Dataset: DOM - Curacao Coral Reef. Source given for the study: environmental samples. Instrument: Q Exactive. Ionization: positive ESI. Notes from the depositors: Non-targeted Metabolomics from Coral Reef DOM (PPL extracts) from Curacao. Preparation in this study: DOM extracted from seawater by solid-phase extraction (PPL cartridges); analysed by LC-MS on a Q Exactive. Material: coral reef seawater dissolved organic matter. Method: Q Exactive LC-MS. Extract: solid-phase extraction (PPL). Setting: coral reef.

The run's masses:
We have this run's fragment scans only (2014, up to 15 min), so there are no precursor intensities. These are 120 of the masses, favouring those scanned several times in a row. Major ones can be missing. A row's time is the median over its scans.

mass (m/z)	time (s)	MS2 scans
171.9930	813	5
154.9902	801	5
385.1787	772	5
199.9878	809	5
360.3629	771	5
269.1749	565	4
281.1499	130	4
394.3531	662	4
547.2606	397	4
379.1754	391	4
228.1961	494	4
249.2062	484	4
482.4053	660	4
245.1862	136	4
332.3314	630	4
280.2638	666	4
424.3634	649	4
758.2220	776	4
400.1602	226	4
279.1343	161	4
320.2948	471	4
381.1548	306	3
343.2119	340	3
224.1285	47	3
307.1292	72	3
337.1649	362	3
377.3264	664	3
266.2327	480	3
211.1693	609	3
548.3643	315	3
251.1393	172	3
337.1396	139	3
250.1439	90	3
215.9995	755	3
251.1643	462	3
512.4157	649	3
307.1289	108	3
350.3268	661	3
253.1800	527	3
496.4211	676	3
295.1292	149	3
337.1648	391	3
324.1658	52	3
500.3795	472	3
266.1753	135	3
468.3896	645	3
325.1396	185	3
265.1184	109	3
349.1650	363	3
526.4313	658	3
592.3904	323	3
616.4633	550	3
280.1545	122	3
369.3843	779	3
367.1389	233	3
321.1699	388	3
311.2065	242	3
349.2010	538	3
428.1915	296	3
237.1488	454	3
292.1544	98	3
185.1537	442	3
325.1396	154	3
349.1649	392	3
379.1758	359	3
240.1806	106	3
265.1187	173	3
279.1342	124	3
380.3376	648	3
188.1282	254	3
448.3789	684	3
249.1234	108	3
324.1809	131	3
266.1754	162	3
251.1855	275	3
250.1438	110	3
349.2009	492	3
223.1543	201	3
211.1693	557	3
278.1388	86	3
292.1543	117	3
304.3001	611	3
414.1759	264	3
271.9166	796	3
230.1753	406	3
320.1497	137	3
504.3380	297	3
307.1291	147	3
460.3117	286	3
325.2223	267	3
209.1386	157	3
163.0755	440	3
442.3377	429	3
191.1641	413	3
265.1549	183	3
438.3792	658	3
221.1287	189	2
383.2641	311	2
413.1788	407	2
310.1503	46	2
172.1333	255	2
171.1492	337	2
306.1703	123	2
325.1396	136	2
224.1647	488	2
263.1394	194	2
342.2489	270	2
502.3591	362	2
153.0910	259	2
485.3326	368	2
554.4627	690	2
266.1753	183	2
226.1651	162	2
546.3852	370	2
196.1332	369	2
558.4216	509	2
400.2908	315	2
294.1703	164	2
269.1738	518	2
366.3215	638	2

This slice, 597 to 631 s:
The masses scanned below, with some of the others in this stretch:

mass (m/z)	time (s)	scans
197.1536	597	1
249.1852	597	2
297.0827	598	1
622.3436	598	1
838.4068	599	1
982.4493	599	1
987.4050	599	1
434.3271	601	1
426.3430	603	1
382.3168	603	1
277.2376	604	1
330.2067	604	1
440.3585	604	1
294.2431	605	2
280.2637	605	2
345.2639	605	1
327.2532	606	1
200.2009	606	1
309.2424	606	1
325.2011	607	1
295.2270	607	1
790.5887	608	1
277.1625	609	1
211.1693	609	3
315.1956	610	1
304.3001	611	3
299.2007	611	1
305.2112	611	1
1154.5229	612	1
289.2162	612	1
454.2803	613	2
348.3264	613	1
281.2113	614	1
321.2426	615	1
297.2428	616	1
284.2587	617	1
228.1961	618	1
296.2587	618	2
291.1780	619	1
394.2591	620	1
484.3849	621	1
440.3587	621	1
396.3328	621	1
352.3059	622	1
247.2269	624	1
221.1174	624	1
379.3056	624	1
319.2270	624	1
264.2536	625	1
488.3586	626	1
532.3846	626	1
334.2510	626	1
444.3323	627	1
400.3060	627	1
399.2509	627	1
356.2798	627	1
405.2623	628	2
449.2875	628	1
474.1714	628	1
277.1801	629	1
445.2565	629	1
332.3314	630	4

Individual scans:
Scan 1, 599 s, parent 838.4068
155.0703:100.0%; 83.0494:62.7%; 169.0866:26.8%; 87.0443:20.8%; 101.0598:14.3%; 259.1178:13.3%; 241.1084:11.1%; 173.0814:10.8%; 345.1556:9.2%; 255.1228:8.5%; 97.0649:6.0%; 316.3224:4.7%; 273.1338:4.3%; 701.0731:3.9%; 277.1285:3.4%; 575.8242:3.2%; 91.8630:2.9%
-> Ion C38H64NO19+, likely [M+NH4]+ of C38H60O19; structure open.
Peak assignments: 273.1338 C13H21O6+ | 259.1178 C12H19O6+ | 255.1228 C13H19O5+ | 173.0814 C8H13O4+ | 169.0866 C9H13O3+ | 155.0703 C8H11O3+ | 101.0598 C5H9O2+ | 97.0649 C6H9O+ | 87.0443 C4H7O2+ | 83.0494 C5H7O+

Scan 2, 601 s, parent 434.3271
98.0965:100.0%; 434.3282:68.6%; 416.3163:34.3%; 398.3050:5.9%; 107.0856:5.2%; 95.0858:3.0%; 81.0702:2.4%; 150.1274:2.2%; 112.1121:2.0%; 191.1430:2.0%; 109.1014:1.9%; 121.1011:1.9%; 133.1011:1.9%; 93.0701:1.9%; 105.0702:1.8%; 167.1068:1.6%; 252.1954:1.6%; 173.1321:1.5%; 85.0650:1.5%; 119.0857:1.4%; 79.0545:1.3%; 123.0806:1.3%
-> The ion is C26H44NO4+.
Peak assignments: 434.3282 C26H44NO4+ (precursor) | 416.3163 C26H42NO3+ loss of H2O | 398.3050 C26H40NO2+ loss of 2 H2O | 107.0856 C8H11+ | 98.0965 C6H12N+

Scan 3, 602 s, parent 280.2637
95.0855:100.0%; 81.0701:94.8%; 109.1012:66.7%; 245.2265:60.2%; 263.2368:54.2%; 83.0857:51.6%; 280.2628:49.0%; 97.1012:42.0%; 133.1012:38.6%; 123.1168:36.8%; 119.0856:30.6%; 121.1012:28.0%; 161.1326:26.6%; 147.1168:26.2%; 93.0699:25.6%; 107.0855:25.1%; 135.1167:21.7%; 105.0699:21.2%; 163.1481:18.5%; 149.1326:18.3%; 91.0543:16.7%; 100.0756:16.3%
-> The ion is C18H34NO+.
Peak assignments: 280.2628 C18H34NO+ (precursor) | 263.2368 C18H31O+ loss of NH3 | 245.2265 C18H29+ loss of H2O + NH3 | 163.1481 C12H19+ | 149.1326 C11H17+ | 147.1168 C11H15+ | 135.1167 C10H15+ | 133.1012 C10H13+ | 123.1168 C9H15+ | 121.1012 C9H13+ | 119.0856 C9H11+ | 109.1012 C8H13+ | 107.0855 C8H11+ | 105.0699 C8H9+ | 100.0756 C5H10NO+ | 97.1012 C7H13+ | 95.0855 C7H11+ | 93.0699 C7H9+ | 91.0543 C7H7+ | 83.0857 C6H11+ | 81.0701 C6H9+

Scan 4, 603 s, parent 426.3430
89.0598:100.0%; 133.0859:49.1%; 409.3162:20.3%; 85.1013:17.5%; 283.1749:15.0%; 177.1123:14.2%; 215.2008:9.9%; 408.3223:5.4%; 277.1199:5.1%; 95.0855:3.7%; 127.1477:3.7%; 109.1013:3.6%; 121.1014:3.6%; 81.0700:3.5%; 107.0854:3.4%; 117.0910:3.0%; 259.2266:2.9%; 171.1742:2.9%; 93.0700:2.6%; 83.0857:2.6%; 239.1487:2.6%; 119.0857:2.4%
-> Ion C21H48NO7+, likely [M+NH4]+ of C21H44O7; structure open. Likely class: Organooxygen compounds.
Ranked candidates for C21H44O7 [M+NH4]+: CCCCCCCCCOCCOCCOCCOCCOCCOCCO, p=0.49 | none of these, p=0.51
Peak assignments: 409.3162 C21H45O7+ loss of NH3 | 283.1749 C12H27O7+ | 215.2008 C13H27O2+ | 177.1123 C8H17O4+ | 133.0859 C6H13O3+ | 89.0598 C4H9O2+ | 85.1013 C6H13+

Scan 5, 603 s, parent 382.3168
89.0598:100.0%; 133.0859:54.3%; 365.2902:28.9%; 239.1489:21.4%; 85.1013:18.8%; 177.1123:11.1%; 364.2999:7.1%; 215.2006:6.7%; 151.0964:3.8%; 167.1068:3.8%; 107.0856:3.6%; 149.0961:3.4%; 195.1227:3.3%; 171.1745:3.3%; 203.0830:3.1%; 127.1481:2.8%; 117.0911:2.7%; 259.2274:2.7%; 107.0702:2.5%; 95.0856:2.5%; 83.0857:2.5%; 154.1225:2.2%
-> Ion C19H44NO6+, likely [M+NH4]+ of C19H40O6; structure open. Likely class: Organooxygen compounds.
Ranked candidates for C19H40O6 [M+NH4]+: 3,6,9,12,15-Pentaoxatetracosan-1-ol, CCCCCCCCCOCCOCCOCCOCCOCCO, p=0.18 | none of these, p=0.82
Peak assignments: 365.2902 C19H41O6+ loss of NH3 | 239.1489 C10H23O6+ | 177.1123 C8H17O4+ | 133.0859 C6H13O3+ | 89.0598 C4H9O2+ | 85.1013 C6H13+

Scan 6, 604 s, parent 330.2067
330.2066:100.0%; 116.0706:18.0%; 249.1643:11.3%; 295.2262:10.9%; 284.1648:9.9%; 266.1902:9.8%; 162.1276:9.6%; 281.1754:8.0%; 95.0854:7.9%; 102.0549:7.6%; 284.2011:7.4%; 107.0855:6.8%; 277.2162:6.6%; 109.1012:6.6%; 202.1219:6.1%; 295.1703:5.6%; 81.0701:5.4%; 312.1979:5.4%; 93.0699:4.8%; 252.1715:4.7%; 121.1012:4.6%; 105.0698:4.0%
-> The ion is C20H28NO3+.
Peak assignments: 330.2066 C20H28NO3+ (precursor) | 284.2011 C19H26NO+ loss of CH2O2 | 284.1648 C18H22NO2+ loss of C2H6O | 266.1902 C19H24N+ loss of CH2O2 + H2O | 252.1715 C15H24O3+• | 249.1643 C19H21+ | 202.1219 C13H16NO+ | 162.1276 C11H16N+ | 121.1012 C9H13+ | 116.0706 C5H10NO2+ | 109.1012 C8H13+ | 107.0855 C8H11+ | 105.0698 C8H9+ | 102.0549 C4H8NO2+ | 95.0854 C7H11+ | 93.0699 C7H9+ | 81.0701 C6H9+

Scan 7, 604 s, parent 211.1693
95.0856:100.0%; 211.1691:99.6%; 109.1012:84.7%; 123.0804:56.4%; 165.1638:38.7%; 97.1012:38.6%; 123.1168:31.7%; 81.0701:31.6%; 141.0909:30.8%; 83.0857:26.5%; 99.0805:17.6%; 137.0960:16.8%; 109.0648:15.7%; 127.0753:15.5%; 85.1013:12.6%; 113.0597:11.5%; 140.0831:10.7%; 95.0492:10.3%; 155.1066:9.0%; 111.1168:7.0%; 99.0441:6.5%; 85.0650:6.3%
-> Ion C13H23O2+, likely [M+H]+ of C13H22O2; structure open.
Peak assignments: 211.1691 C13H23O2+ (precursor) | 165.1638 C12H21+ loss of CH2O2 | 155.1066 C9H15O2+ loss of C4H8 | 141.0909 C8H13O2+ loss of C5H10 | 137.0960 C9H13O+ loss of C4H10O | 127.0753 C7H11O2+ loss of C6H12 | 123.1168 C9H15+ loss of C4H8O2 | 123.0804 C8H11O+ loss of C5H12O | 113.0597 C6H9O2+ loss of C7H14 | 111.1168 C8H15+ | 109.1012 C8H13+ | 109.0648 C7H9O+ | 99.0805 C6H11O+ | 99.0441 C5H7O2+ | 97.1012 C7H13+ | 95.0856 C7H11+ | 95.0492 C6H7O+ | 85.1013 C6H13+ | 85.0650 C5H9O+ | 83.0857 C6H11+ | 81.0701 C6H9+

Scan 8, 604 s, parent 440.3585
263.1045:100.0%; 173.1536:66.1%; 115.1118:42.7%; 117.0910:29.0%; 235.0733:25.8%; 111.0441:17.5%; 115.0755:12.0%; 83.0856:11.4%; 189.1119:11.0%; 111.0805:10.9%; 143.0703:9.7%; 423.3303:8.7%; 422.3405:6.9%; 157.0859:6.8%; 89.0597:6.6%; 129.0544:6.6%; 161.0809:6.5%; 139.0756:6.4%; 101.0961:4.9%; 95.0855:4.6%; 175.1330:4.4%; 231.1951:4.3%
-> Ion C22H50NO7+, likely [M+NH4]+ of C22H46O7; structure open.
Peak assignments: 423.3303 C22H47O7+ loss of NH3 | 231.1951 C13H27O3+ | 189.1119 C9H17O4+ | 175.1330 C9H19O3+ | 173.1536 C10H21O2+ | 161.0809 C7H13O4+ | 157.0859 C8H13O3+ | 143.0703 C7H11O3+ | 139.0756 C8H11O2+ | 129.0544 C6H9O3+ | 117.0910 C6H13O2+ | 115.1118 C7H15O+ | 115.0755 C6H11O2+ | 111.0805 C7H11O+ | 111.0441 C6H7O2+ | 101.0961 C6H13O+ | 95.0855 C7H11+ | 89.0597 C4H9O2+ | 83.0856 C6H11+

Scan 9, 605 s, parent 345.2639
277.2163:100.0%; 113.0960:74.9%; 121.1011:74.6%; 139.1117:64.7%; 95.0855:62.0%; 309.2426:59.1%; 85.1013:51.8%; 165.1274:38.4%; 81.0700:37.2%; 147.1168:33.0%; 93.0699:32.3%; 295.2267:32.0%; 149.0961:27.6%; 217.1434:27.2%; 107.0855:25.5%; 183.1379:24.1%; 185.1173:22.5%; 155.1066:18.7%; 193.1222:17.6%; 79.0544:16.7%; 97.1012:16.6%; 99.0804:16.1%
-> Tentatively the lipid FA 18:1;O3 methyl ester (C19H36O5, [M+H]+).
Peak assignments: 309.2426 C19H33O3+ loss of 2 H2O | 295.2267 C18H31O3+ | 277.2163 C18H29O2+ | 217.1434 C11H21O4+ | 185.1173 C10H17O3+ | 183.1379 C11H19O2+ | 165.1274 C11H17O+ | 155.1066 C9H15O2+ | 149.0961 C10H13O+ | 147.1168 C11H15+ | 139.1117 C9H15O+ | 121.1011 C9H13+ | 113.0960 C7H13O+ | 107.0855 C8H11+ | 99.0804 C6H11O+ | 97.1012 C7H13+ | 95.0855 C7H11+ | 93.0699 C7H9+ | 85.1013 C6H13+ | 81.0700 C6H9+ | 79.0544 C6H7+

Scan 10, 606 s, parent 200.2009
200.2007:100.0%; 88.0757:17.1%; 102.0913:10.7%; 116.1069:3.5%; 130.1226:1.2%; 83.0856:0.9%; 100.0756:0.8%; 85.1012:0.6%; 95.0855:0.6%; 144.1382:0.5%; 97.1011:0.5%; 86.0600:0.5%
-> [M+H]+ of C12H25NO; probably Dodecanamide, CCCCCCCCCCCC(N)=O or a near isomer.
Peak assignments: 200.2007 C12H26NO+ (precursor) | 130.1226 C7H16NO+ loss of C5H10 | 116.1069 C6H14NO+ loss of C6H12 | 102.0913 C5H12NO+ loss of C7H14 | 100.0756 C5H10NO+ | 88.0757 C4H10NO+ | 83.0856 C6H11+

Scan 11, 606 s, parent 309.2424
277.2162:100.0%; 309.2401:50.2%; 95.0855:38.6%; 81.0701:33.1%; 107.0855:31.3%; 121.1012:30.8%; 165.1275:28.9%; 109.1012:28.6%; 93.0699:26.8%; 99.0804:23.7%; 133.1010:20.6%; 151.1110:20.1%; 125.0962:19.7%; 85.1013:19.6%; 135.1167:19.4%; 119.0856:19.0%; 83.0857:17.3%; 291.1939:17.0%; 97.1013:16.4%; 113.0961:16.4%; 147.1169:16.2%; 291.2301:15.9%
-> Appears at about the same time as scan 9, and together they fit one molecule, C19H36O5, as [M+H]+ there and [M+H-2H2O]+ here. That would make the ion C19H33O3+.
Peak assignments: 309.2401 C19H33O3+ (precursor) | 277.2162 C18H29O2+ loss of CH4O | 165.1275 C11H17O+ | 151.1110 C10H15O+ | 147.1169 C11H15+ | 135.1167 C10H15+ | 133.1010 C10H13+ | 125.0962 C8H13O+ | 121.1012 C9H13+ | 119.0856 C9H11+ | 113.0961 C7H13O+ | 109.1012 C8H13+ | 107.0855 C8H11+ | 99.0804 C6H11O+ | 97.1013 C7H13+ | 95.0855 C7H11+ | 93.0699 C7H9+ | 85.1013 C6H13+ | 83.0857 C6H11+ | 81.0701 C6H9+

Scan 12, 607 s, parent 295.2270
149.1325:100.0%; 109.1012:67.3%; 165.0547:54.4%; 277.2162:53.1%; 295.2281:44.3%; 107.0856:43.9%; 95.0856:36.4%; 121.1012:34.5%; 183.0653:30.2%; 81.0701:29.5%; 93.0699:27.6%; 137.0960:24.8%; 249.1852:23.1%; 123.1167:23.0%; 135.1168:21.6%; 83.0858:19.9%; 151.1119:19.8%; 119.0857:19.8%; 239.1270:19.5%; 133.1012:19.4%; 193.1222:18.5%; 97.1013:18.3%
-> The ion is C18H31O3+.
Peak assignments: 295.2281 C18H31O3+ (precursor) | 277.2162 C18H29O2+ loss of H2O | 249.1852 C16H25O2+ loss of C2H6O | 193.1222 C12H17O2+ | 151.1119 C10H15O+ | 149.1325 C11H17+ | 137.0960 C9H13O+ | 135.1168 C10H15+ | 133.1012 C10H13+ | 123.1167 C9H15+ | 121.1012 C9H13+ | 119.0857 C9H11+ | 109.1012 C8H13+ | 107.0856 C8H11+ | 97.1013 C7H13+ | 95.0856 C7H11+ | 93.0699 C7H9+ | 83.0858 C6H11+ | 81.0701 C6H9+

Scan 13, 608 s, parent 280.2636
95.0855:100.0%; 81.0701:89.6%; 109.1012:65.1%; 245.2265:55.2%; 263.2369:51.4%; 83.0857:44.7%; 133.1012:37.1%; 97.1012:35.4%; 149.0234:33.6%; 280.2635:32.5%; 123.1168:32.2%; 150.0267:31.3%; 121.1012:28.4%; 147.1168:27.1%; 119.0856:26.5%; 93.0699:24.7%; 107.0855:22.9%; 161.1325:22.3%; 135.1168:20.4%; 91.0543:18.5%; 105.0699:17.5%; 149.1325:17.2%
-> The ion is C18H34NO+.
Peak assignments: 280.2635 C18H34NO+ (precursor) | 263.2369 C18H31O+ loss of NH3 | 245.2265 C18H29+ loss of H2O + NH3 | 149.1325 C11H17+ | 147.1168 C11H15+ | 135.1168 C10H15+ | 133.1012 C10H13+ | 123.1168 C9H15+ | 121.1012 C9H13+ | 119.0856 C9H11+ | 109.1012 C8H13+ | 107.0855 C8H11+ | 105.0699 C8H9+ | 97.1012 C7H13+ | 95.0855 C7H11+ | 93.0699 C7H9+ | 91.0543 C7H7+ | 83.0857 C6H11+ | 81.0701 C6H9+

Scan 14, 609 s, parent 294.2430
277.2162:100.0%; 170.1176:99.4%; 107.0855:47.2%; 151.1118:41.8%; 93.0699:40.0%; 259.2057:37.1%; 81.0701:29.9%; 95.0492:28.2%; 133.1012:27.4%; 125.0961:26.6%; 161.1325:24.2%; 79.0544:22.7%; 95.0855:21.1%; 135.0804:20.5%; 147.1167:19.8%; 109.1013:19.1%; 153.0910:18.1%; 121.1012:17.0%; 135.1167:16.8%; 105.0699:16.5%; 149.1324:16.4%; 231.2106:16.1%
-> The ion is C18H32NO2+.
Peak assignments: 277.2162 C18H29O2+ loss of NH3 | 259.2057 C18H27O+ loss of H2O + NH3 | 231.2106 C17H27+ loss of CH5NO2 | 170.1176 C9H16NO2+ | 161.1325 C12H17+ | 153.0910 C9H13O2+ | 151.1118 C10H15O+ | 149.1324 C11H17+ | 147.1167 C11H15+ | 135.1167 C10H15+ | 135.0804 C9H11O+ | 133.1012 C10H13+ | 125.0961 C8H13O+ | 121.1012 C9H13+ | 109.1013 C8H13+ | 107.0855 C8H11+ | 105.0699 C8H9+ | 95.0855 C7H11+ | 95.0492 C6H7O+ | 93.0699 C7H9+ | 81.0701 C6H9+ | 79.0544 C6H7+

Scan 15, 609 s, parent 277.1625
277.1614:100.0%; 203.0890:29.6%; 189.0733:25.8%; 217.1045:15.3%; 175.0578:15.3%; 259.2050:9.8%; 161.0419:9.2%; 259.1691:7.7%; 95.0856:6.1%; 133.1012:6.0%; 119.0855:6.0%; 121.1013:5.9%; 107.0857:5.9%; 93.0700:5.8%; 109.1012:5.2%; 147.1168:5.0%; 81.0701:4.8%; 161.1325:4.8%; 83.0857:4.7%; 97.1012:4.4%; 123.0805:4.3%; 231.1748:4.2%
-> Best ion formula, uncertain: C17H25OS+. A better scan would help confirm this.
Peak assignments: 277.1614 C17H25OS+ (precursor) | 231.1748 C16H23O+ loss of CH2S | 217.1045 C14H17S+ loss of C3H8O | 203.0890 C13H15S+ loss of C4H10O | 189.0733 C12H13S+ loss of C5H12O | 175.0578 C11H11S+ | 161.1325 C12H17+ | 161.0419 C10H9S+ | 147.1168 C11H15+ | 133.1012 C10H13+ | 123.0805 C8H11O+ | 121.1013 C9H13+ | 119.0855 C9H11+ | 109.1012 C8H13+ | 107.0857 C8H11+ | 97.1012 C7H13+ | 95.0856 C7H11+ | 93.0700 C7H9+ | 83.0857 C6H11+ | 81.0701 C6H9+

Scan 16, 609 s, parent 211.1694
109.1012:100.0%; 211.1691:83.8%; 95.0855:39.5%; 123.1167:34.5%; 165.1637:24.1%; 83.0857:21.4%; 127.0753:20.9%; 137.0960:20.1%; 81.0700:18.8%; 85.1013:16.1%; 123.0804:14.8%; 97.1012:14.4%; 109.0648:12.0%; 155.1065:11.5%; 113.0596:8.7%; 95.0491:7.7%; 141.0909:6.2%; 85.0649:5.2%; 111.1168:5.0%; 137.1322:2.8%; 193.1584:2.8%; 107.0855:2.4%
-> Ion C13H23O2+, likely [M+H]+ of C13H22O2; structure open.
Peak assignments: 211.1691 C13H23O2+ (precursor) | 165.1637 C12H21+ loss of CH2O2 | 155.1065 C9H15O2+ loss of C4H8 | 141.0909 C8H13O2+ loss of C5H10 | 137.0960 C9H13O+ loss of C4H10O | 127.0753 C7H11O2+ loss of C6H12 | 123.1167 C9H15+ loss of C4H8O2 | 123.0804 C8H11O+ loss of C5H12O | 113.0596 C6H9O2+ loss of C7H14 | 111.1168 C8H15+ | 109.1012 C8H13+ | 109.0648 C7H9O+ | 97.1012 C7H13+ | 95.0855 C7H11+ | 95.0491 C6H7O+ | 85.1013 C6H13+ | 85.0649 C5H9O+ | 83.0857 C6H11+ | 81.0700 C6H9+

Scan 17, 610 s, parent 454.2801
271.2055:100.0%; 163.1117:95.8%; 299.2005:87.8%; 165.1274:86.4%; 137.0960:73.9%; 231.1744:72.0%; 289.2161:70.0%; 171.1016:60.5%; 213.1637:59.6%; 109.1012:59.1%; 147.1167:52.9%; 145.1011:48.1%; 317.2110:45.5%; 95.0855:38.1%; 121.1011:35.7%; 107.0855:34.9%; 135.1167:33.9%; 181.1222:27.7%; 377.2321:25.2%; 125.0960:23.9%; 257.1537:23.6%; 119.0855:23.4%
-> Ion C24H40NO7+, likely [M+NH4]+ of C24H36O7; structure open.
Peak assignments: 377.2321 C22H33O5+ loss of C2H7NO2 | 317.2110 C20H29O3+ | 289.2161 C19H29O2+ | 271.2055 C19H27O+ | 231.1744 C16H23O+ | 213.1637 C16H21+ | 181.1222 C11H17O2+ | 171.1016 C9H15O3+ | 165.1274 C11H17O+ | 163.1117 C11H15O+ | 147.1167 C11H15+ | 145.1011 C11H13+ | 137.0960 C9H13O+ | 135.1167 C10H15+ | 125.0960 C8H13O+ | 121.1011 C9H13+ | 119.0855 C9H11+ | 109.1012 C8H13+ | 107.0855 C8H11+ | 95.0855 C7H11+

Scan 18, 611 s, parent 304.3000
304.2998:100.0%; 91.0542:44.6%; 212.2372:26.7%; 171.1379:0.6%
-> The ion is C21H38N+. Likely class: Benzene and substituted derivatives.
Peak assignments: 304.2998 C21H38N+ (precursor) | 212.2372 C14H30N+ loss of C7H8 | 91.0542 C7H7+

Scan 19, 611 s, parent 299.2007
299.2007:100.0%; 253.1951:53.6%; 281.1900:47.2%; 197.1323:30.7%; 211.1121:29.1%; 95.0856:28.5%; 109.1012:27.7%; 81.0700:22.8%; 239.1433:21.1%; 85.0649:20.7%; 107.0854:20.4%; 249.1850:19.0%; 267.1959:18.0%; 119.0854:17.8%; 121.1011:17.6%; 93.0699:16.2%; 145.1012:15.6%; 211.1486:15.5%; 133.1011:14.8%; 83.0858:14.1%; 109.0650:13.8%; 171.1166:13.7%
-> The ion is C20H27O2+.
Peak assignments: 299.2007 C20H27O2+ (precursor) | 281.1900 C20H25O+ loss of H2O | 253.1951 C19H25+ loss of CH2O2 | 249.1850 C16H25O2+ loss of C4H2 | 239.1433 C17H19O+ loss of C3H8O | 211.1486 C16H19+ loss of C4H8O2 | 211.1121 C15H15O+ loss of C5H12O | 197.1323 C15H17+ | 171.1166 C13H15+ | 145.1012 C11H13+ | 133.1011 C10H13+ | 121.1011 C9H13+ | 119.0854 C9H11+ | 109.1012 C8H13+ | 109.0650 C7H9O+ | 107.0854 C8H11+ | 95.0856 C7H11+ | 93.0699 C7H9+ | 85.0649 C5H9O+ | 83.0858 C6H11+ | 81.0700 C6H9+

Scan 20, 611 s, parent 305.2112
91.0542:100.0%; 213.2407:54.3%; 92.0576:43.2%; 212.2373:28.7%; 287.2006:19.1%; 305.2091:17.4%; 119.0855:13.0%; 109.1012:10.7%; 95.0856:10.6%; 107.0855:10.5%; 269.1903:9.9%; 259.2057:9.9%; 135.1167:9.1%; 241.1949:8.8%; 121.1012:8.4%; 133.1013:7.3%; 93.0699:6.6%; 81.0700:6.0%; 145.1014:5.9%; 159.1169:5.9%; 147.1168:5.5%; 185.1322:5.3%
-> The ion is C19H29O3+.
Peak assignments: 305.2091 C19H29O3+ (precursor) | 287.2006 C19H27O2+ loss of H2O | 269.1903 C19H25O+ loss of 2 H2O | 259.2057 C18H27O+ loss of CH2O2 | 241.1949 C18H25+ loss of CH2O2 + H2O | 185.1322 C14H17+ | 159.1169 C12H15+ | 147.1168 C11H15+ | 145.1014 C11H13+ | 135.1167 C10H15+ | 133.1013 C10H13+ | 121.1012 C9H13+ | 119.0855 C9H11+ | 109.1012 C8H13+ | 107.0855 C8H11+ | 95.0856 C7H11+ | 93.0699 C7H9+ | 91.0542 C7H7+ | 81.0700 C6H9+

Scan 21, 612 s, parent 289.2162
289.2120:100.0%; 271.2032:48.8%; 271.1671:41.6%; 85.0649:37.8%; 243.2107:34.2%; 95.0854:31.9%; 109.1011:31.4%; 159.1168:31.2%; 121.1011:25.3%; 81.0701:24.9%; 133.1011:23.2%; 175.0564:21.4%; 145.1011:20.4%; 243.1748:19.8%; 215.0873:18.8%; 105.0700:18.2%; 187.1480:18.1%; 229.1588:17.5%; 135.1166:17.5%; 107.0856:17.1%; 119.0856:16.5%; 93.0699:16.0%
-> Mass differences fit CH2O2 to 243.2107, C2H6O to 243.1748. Small ions: 159.1168 C12H15+, 145.1011 C11H13+, 135.1166 C10H15+, 133.1011 C10H13+, 121.1011 C9H13+, 119.0856 C9H11+, 109.1011 C8H13+, 107.0856 C8H11+, 105.0700 C8H9+, 95.0854 C7H11+, 93.0699 C7H9+, 85.0649 C5H9O+, 81.0701 C6H9+. Formula: undetermined. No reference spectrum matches.

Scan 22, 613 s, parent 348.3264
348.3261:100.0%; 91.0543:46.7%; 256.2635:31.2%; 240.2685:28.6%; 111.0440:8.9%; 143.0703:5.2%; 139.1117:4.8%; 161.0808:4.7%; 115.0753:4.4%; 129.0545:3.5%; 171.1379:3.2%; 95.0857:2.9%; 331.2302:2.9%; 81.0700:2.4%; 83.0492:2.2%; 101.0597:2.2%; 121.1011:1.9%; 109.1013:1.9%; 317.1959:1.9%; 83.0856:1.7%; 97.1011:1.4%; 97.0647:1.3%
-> The ion is C23H42NO+.
Peak assignments: 348.3261 C23H42NO+ (precursor) | 256.2635 C16H34NO+ loss of C7H8 | 240.2685 C16H34N+ | 139.1117 C9H15O+ | 121.1011 C9H13+ | 109.1013 C8H13+ | 95.0857 C7H11+ | 91.0543 C7H7+ | 83.0492 C5H7O+ | 81.0700 C6H9+

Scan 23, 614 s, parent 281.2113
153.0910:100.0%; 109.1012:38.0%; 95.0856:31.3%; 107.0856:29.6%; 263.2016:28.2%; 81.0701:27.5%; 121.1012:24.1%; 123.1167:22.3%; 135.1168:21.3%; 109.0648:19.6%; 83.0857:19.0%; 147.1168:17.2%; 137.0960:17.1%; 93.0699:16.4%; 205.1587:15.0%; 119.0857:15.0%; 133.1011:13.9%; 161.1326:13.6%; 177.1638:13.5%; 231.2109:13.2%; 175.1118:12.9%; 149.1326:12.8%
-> The ion is C17H29O3+.
Peak assignments: 205.1587 C14H21O+ loss of C3H8O2 | 177.1638 C13H21+ | 161.1326 C12H17+ | 153.0910 C9H13O2+ | 149.1326 C11H17+ | 147.1168 C11H15+ | 137.0960 C9H13O+ | 135.1168 C10H15+ | 133.1011 C10H13+ | 123.1167 C9H15+ | 121.1012 C9H13+ | 119.0857 C9H11+ | 109.1012 C8H13+ | 109.0648 C7H9O+ | 107.0856 C8H11+ | 95.0856 C7H11+ | 93.0699 C7H9+ | 83.0857 C6H11+ | 81.0701 C6H9+

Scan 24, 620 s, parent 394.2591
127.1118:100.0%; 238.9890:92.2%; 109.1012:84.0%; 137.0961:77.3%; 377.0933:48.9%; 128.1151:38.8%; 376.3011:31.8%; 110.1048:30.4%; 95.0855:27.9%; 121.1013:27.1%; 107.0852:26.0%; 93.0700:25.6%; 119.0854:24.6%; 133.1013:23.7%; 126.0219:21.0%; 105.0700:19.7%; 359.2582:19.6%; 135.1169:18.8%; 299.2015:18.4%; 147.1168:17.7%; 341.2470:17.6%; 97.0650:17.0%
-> Best ion formula, uncertain: C22H36NO5+.
Peak assignments: 147.1168 C11H15+ | 137.0961 C9H13O+ | 135.1169 C10H15+ | 133.1013 C10H13+ | 127.1118 C8H15O+ | 121.1013 C9H13+ | 119.0854 C9H11+ | 109.1012 C8H13+ | 107.0852 C8H11+ | 105.0700 C8H9+ | 97.0650 C6H9O+ | 95.0855 C7H11+ | 93.0700 C7H9+

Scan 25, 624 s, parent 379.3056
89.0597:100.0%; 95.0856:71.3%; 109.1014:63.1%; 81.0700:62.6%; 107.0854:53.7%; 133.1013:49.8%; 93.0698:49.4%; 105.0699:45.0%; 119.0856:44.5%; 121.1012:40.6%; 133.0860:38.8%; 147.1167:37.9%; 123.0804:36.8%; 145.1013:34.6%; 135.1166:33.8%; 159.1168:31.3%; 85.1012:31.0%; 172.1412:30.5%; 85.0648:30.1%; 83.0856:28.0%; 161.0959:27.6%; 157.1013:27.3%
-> Tentatively 2-[2-[2-[2-(2-decoxyethoxy)ethoxy]ethoxy]ethoxy]ethanol, CCCCCCCCCCOCCOCCOCCOCCOCCO or a related isomer (C20H42O6, [M+H]+). A better scan would help confirm this.
Peak assignments: 161.0959 C11H13O+ | 159.1168 C12H15+ | 157.1013 C12H13+ | 147.1167 C11H15+ | 145.1013 C11H13+ | 135.1166 C10H15+ | 133.1013 C10H13+ | 133.0860 C6H13O3+ | 123.0804 C8H11O+ | 121.1012 C9H13+ | 119.0856 C9H11+ | 109.1014 C8H13+ | 107.0854 C8H11+ | 105.0699 C8H9+ | 95.0856 C7H11+ | 93.0698 C7H9+ | 89.0597 C4H9O2+ | 85.1012 C6H13+ | 85.0648 C5H9O+ | 83.0856 C6H11+ | 81.0700 C6H9+

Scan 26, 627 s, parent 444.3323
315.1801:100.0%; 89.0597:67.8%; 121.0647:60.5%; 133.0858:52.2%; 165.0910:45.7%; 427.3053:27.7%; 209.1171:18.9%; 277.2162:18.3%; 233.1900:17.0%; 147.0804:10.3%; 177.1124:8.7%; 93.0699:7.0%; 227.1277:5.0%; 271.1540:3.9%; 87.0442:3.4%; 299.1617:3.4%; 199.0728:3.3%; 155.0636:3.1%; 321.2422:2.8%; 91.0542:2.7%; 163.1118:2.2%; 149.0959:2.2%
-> Likely CC(C)(C)CC(C)(C)c1ccc(OCCOCCOCCOCCOCCO)cc1 (C24H42O6, [M+NH4]+). Likely class: Benzene and substituted derivatives.
Ranked candidates for C24H42O6 [M+NH4]+: CC(C)(C)CC(C)(C)c1ccc(OCCOCCOCCOCCOCCO)cc1, p=0.76 | none of these, p=0.24
Peak assignments: 427.3053 C24H43O6+ loss of NH3 | 315.1801 C16H27O6+ from *c1ccc(OCCOCCOCCOCCOCCO)cc1 | 233.1900 C16H25O+ from *CCOc1ccc(C(C)(C)CC(C)(C)C)cc1 | 227.1277 C12H19O4+ | 209.1171 C12H17O3+ | 165.0910 C10H13O2+ | 147.0804 C10H11O+ | 121.0647 C8H9O+ | 93.0699 C7H9+

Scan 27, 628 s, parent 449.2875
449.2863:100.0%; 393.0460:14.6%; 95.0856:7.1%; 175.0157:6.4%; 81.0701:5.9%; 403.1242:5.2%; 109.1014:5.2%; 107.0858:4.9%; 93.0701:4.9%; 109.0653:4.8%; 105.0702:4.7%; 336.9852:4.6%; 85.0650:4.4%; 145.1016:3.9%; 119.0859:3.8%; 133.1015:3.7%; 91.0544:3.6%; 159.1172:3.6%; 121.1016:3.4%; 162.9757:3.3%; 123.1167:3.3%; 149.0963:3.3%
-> Comes out with scan 26, and the two masses fit one molecule, C24H42O6, as [M+NH4]+ there and [M+Na]+ here. The ion is then C24H42NaO6+.
Peak assignments: 449.2863 C24H42NaO6+ (precursor) | 159.1172 C12H15+ | 149.0963 C10H13O+ | 145.1016 C11H13+ | 133.1015 C10H13+ | 123.1167 C9H15+ | 121.1016 C9H13+ | 119.0859 C9H11+ | 109.1014 C8H13+ | 109.0653 C7H9O+ | 107.0858 C8H11+ | 105.0702 C8H9+ | 95.0856 C7H11+ | 93.0701 C7H9+ | 91.0544 C7H7+ | 85.0650 C5H9O+ | 81.0701 C6H9+

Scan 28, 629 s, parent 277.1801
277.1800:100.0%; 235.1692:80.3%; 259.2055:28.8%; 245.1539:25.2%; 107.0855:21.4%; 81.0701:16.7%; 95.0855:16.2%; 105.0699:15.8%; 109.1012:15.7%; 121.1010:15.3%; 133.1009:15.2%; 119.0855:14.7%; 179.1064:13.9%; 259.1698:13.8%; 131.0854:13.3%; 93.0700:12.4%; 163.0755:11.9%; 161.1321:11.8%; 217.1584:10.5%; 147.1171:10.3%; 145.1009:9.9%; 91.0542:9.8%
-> Ion C17H25O3+, likely [M+H]+ of C17H24O3; structure open.
Peak assignments: 277.1800 C17H25O3+ (precursor) | 259.1698 C17H23O2+ loss of H2O | 245.1539 C16H21O2+ loss of CH4O | 235.1692 C15H23O2+ loss of C2H2O | 217.1584 C15H21O+ loss of C2H4O2 | 179.1064 C11H15O2+ loss of C6H10O | 163.0755 C10H11O2+ | 161.1321 C12H17+ | 147.1171 C11H15+ | 145.1009 C11H13+ | 133.1009 C10H13+ | 131.0854 C10H11+ | 121.1010 C9H13+ | 119.0855 C9H11+ | 109.1012 C8H13+ | 107.0855 C8H11+ | 105.0699 C8H9+ | 95.0855 C7H11+ | 93.0700 C7H9+ | 91.0542 C7H7+ | 81.0701 C6H9+

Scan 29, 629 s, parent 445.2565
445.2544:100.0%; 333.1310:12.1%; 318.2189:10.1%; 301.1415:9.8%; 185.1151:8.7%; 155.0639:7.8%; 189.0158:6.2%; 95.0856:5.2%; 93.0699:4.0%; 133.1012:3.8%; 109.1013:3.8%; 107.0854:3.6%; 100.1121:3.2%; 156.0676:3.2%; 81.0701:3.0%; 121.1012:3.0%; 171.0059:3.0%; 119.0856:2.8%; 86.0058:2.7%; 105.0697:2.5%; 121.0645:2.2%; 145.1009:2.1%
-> Best ion formula, uncertain: C24H38NaO6+.
Peak assignments: 445.2544 C24H38NaO6+ (precursor) | 333.1310 C16H22NaO6+ | 318.2189 C20H30O3+• | 301.1415 C16H22NaO4+ | 189.0158 C8H6NaO4+ | 185.1151 C8H18NaO3+ | 145.1009 C11H13+ | 133.1012 C10H13+ | 121.1012 C9H13+ | 121.0645 C8H9O+ | 119.0856 C9H11+ | 109.1013 C8H13+ | 107.0854 C8H11+ | 105.0697 C8H9+ | 95.0856 C7H11+ | 93.0699 C7H9+ | 81.0701 C6H9+

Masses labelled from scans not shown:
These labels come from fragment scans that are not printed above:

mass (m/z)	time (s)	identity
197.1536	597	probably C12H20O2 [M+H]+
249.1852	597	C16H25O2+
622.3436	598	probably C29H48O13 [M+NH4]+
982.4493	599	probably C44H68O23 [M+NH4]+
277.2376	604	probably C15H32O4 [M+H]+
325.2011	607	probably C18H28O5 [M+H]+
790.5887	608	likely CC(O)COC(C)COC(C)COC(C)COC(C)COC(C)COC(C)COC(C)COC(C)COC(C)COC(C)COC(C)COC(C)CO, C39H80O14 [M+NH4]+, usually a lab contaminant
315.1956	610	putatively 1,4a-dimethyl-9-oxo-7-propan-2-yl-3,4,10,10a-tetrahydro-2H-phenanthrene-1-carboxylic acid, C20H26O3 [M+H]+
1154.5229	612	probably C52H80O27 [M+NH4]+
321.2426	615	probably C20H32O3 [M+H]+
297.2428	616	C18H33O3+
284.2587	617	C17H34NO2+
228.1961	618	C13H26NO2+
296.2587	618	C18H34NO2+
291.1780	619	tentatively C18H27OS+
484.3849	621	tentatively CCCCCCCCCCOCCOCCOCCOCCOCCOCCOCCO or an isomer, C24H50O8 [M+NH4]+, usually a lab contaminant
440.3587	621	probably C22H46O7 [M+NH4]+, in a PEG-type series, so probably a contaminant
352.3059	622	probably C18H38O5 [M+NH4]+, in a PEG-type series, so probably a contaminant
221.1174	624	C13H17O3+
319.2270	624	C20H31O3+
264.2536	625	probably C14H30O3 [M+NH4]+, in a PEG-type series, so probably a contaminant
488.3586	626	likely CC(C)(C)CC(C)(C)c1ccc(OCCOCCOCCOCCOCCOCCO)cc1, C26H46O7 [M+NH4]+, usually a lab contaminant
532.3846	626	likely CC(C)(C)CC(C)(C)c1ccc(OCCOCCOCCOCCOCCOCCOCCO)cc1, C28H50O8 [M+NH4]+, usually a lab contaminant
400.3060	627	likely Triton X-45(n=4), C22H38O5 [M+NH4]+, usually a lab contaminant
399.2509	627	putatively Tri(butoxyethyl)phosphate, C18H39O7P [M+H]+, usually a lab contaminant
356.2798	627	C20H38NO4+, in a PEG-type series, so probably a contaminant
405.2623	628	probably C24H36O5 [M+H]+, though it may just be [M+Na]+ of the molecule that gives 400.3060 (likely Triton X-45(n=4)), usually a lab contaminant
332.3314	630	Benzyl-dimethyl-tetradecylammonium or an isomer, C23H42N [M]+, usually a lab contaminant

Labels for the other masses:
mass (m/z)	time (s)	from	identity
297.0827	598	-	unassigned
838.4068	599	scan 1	probably C38H60O19 [M+NH4]+
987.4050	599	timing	probably [M+Na]+ of the molecule that gives 982.4493 (C44H68O23)
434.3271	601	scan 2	C26H44NO4+
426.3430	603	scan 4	probably C21H44O7 [M+NH4]+
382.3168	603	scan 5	probably C19H40O6 [M+NH4]+
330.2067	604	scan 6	C20H28NO3+
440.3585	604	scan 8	probably C22H46O7 [M+NH4]+, in a PEG-type series, so probably a contaminant
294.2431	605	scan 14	C18H32NO2+
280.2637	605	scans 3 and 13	C18H34NO+
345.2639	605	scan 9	tentatively FA 18:1;O3 methyl ester, C19H36O5 [M+H]+
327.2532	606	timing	probably [M+H-H2O]+ of the molecule that gives 345.2639 (tentatively FA 18:1;O3 methyl ester)
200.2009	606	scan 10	likely Dodecanamide or an isomer, C12H25NO [M+H]+, usually a lab contaminant
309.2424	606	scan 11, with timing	probably [M+H-2H2O]+ of the molecule that gives 345.2639 (tentatively FA 18:1;O3 methyl ester)
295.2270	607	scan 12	C18H31O3+
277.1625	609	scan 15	tentatively C17H25OS+
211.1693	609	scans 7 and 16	probably C13H22O2 [M+H]+
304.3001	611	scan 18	C21H38N+
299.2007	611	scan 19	C20H27O2+
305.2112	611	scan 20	C19H29O3+
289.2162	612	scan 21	unassigned
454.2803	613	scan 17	probably C24H36O7 [M+NH4]+
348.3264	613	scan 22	C23H42NO+
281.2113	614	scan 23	C17H29O3+
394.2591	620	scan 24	tentatively C22H36NO5+
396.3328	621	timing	probably [M+NH4]+ of the molecule that gives 379.3056 (C20H42O6), usually a lab contaminant
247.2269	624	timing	probably [M+H]+ of the molecule that gives 264.2536 (C14H30O3), in a PEG-type series, so probably a contaminant
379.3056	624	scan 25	tentatively 2-[2-[2-[2-(2-decoxyethoxy)ethoxy]ethoxy]ethoxy]ethanol or an isomer, C20H42O6 [M+H]+, usually a lab contaminant
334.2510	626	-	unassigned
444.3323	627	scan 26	likely CC(C)(C)CC(C)(C)c1ccc(OCCOCCOCCOCCOCCO)cc1, C24H42O6 [M+NH4]+, usually a lab contaminant
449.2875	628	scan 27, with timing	probably [M+Na]+ of the molecule that gives 444.3323 (likely CC(C)(C)CC(C)(C)c1ccc(OCCOCCOCCOCCOCCO)cc1), usually a lab contaminant
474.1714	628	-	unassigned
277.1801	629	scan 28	probably C17H24O3 [M+H]+
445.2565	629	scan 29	tentatively C24H38NaO6+

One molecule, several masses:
- At 599 s, 2 masses probably come from one molecule, C44H68O23: 982.4493 [M+NH4]+ and 987.4050 [M+Na]+.
- At 605 s, 3 masses probably come from one molecule, tentatively FA 18:1;O3 methyl ester (C19H36O5): 345.2639 [M+H]+, 327.2532 [M+H-H2O]+ and 309.2424 [M+H-2H2O]+.
- At 624 s, 2 masses probably come from one molecule, tentatively 2-[2-[2-[2-(2-decoxyethoxy)ethoxy]ethoxy]ethoxy]ethanol or an isomer (C20H42O6), usually a lab contaminant: 379.3056 [M+H]+ and 396.3328 [M+NH4]+.
- At 625 s, 2 masses probably come from one molecule, C14H30O3, in a PEG-type series, so probably a contaminant: 264.2536 [M+NH4]+ and 247.2269 [M+H]+.
- At 627 s, 2 masses probably come from one molecule, likely CC(C)(C)CC(C)(C)c1ccc(OCCOCCOCCOCCOCCO)cc1 (C24H42O6), usually a lab contaminant: 444.3323 [M+NH4]+ and 449.2875 [M+Na]+.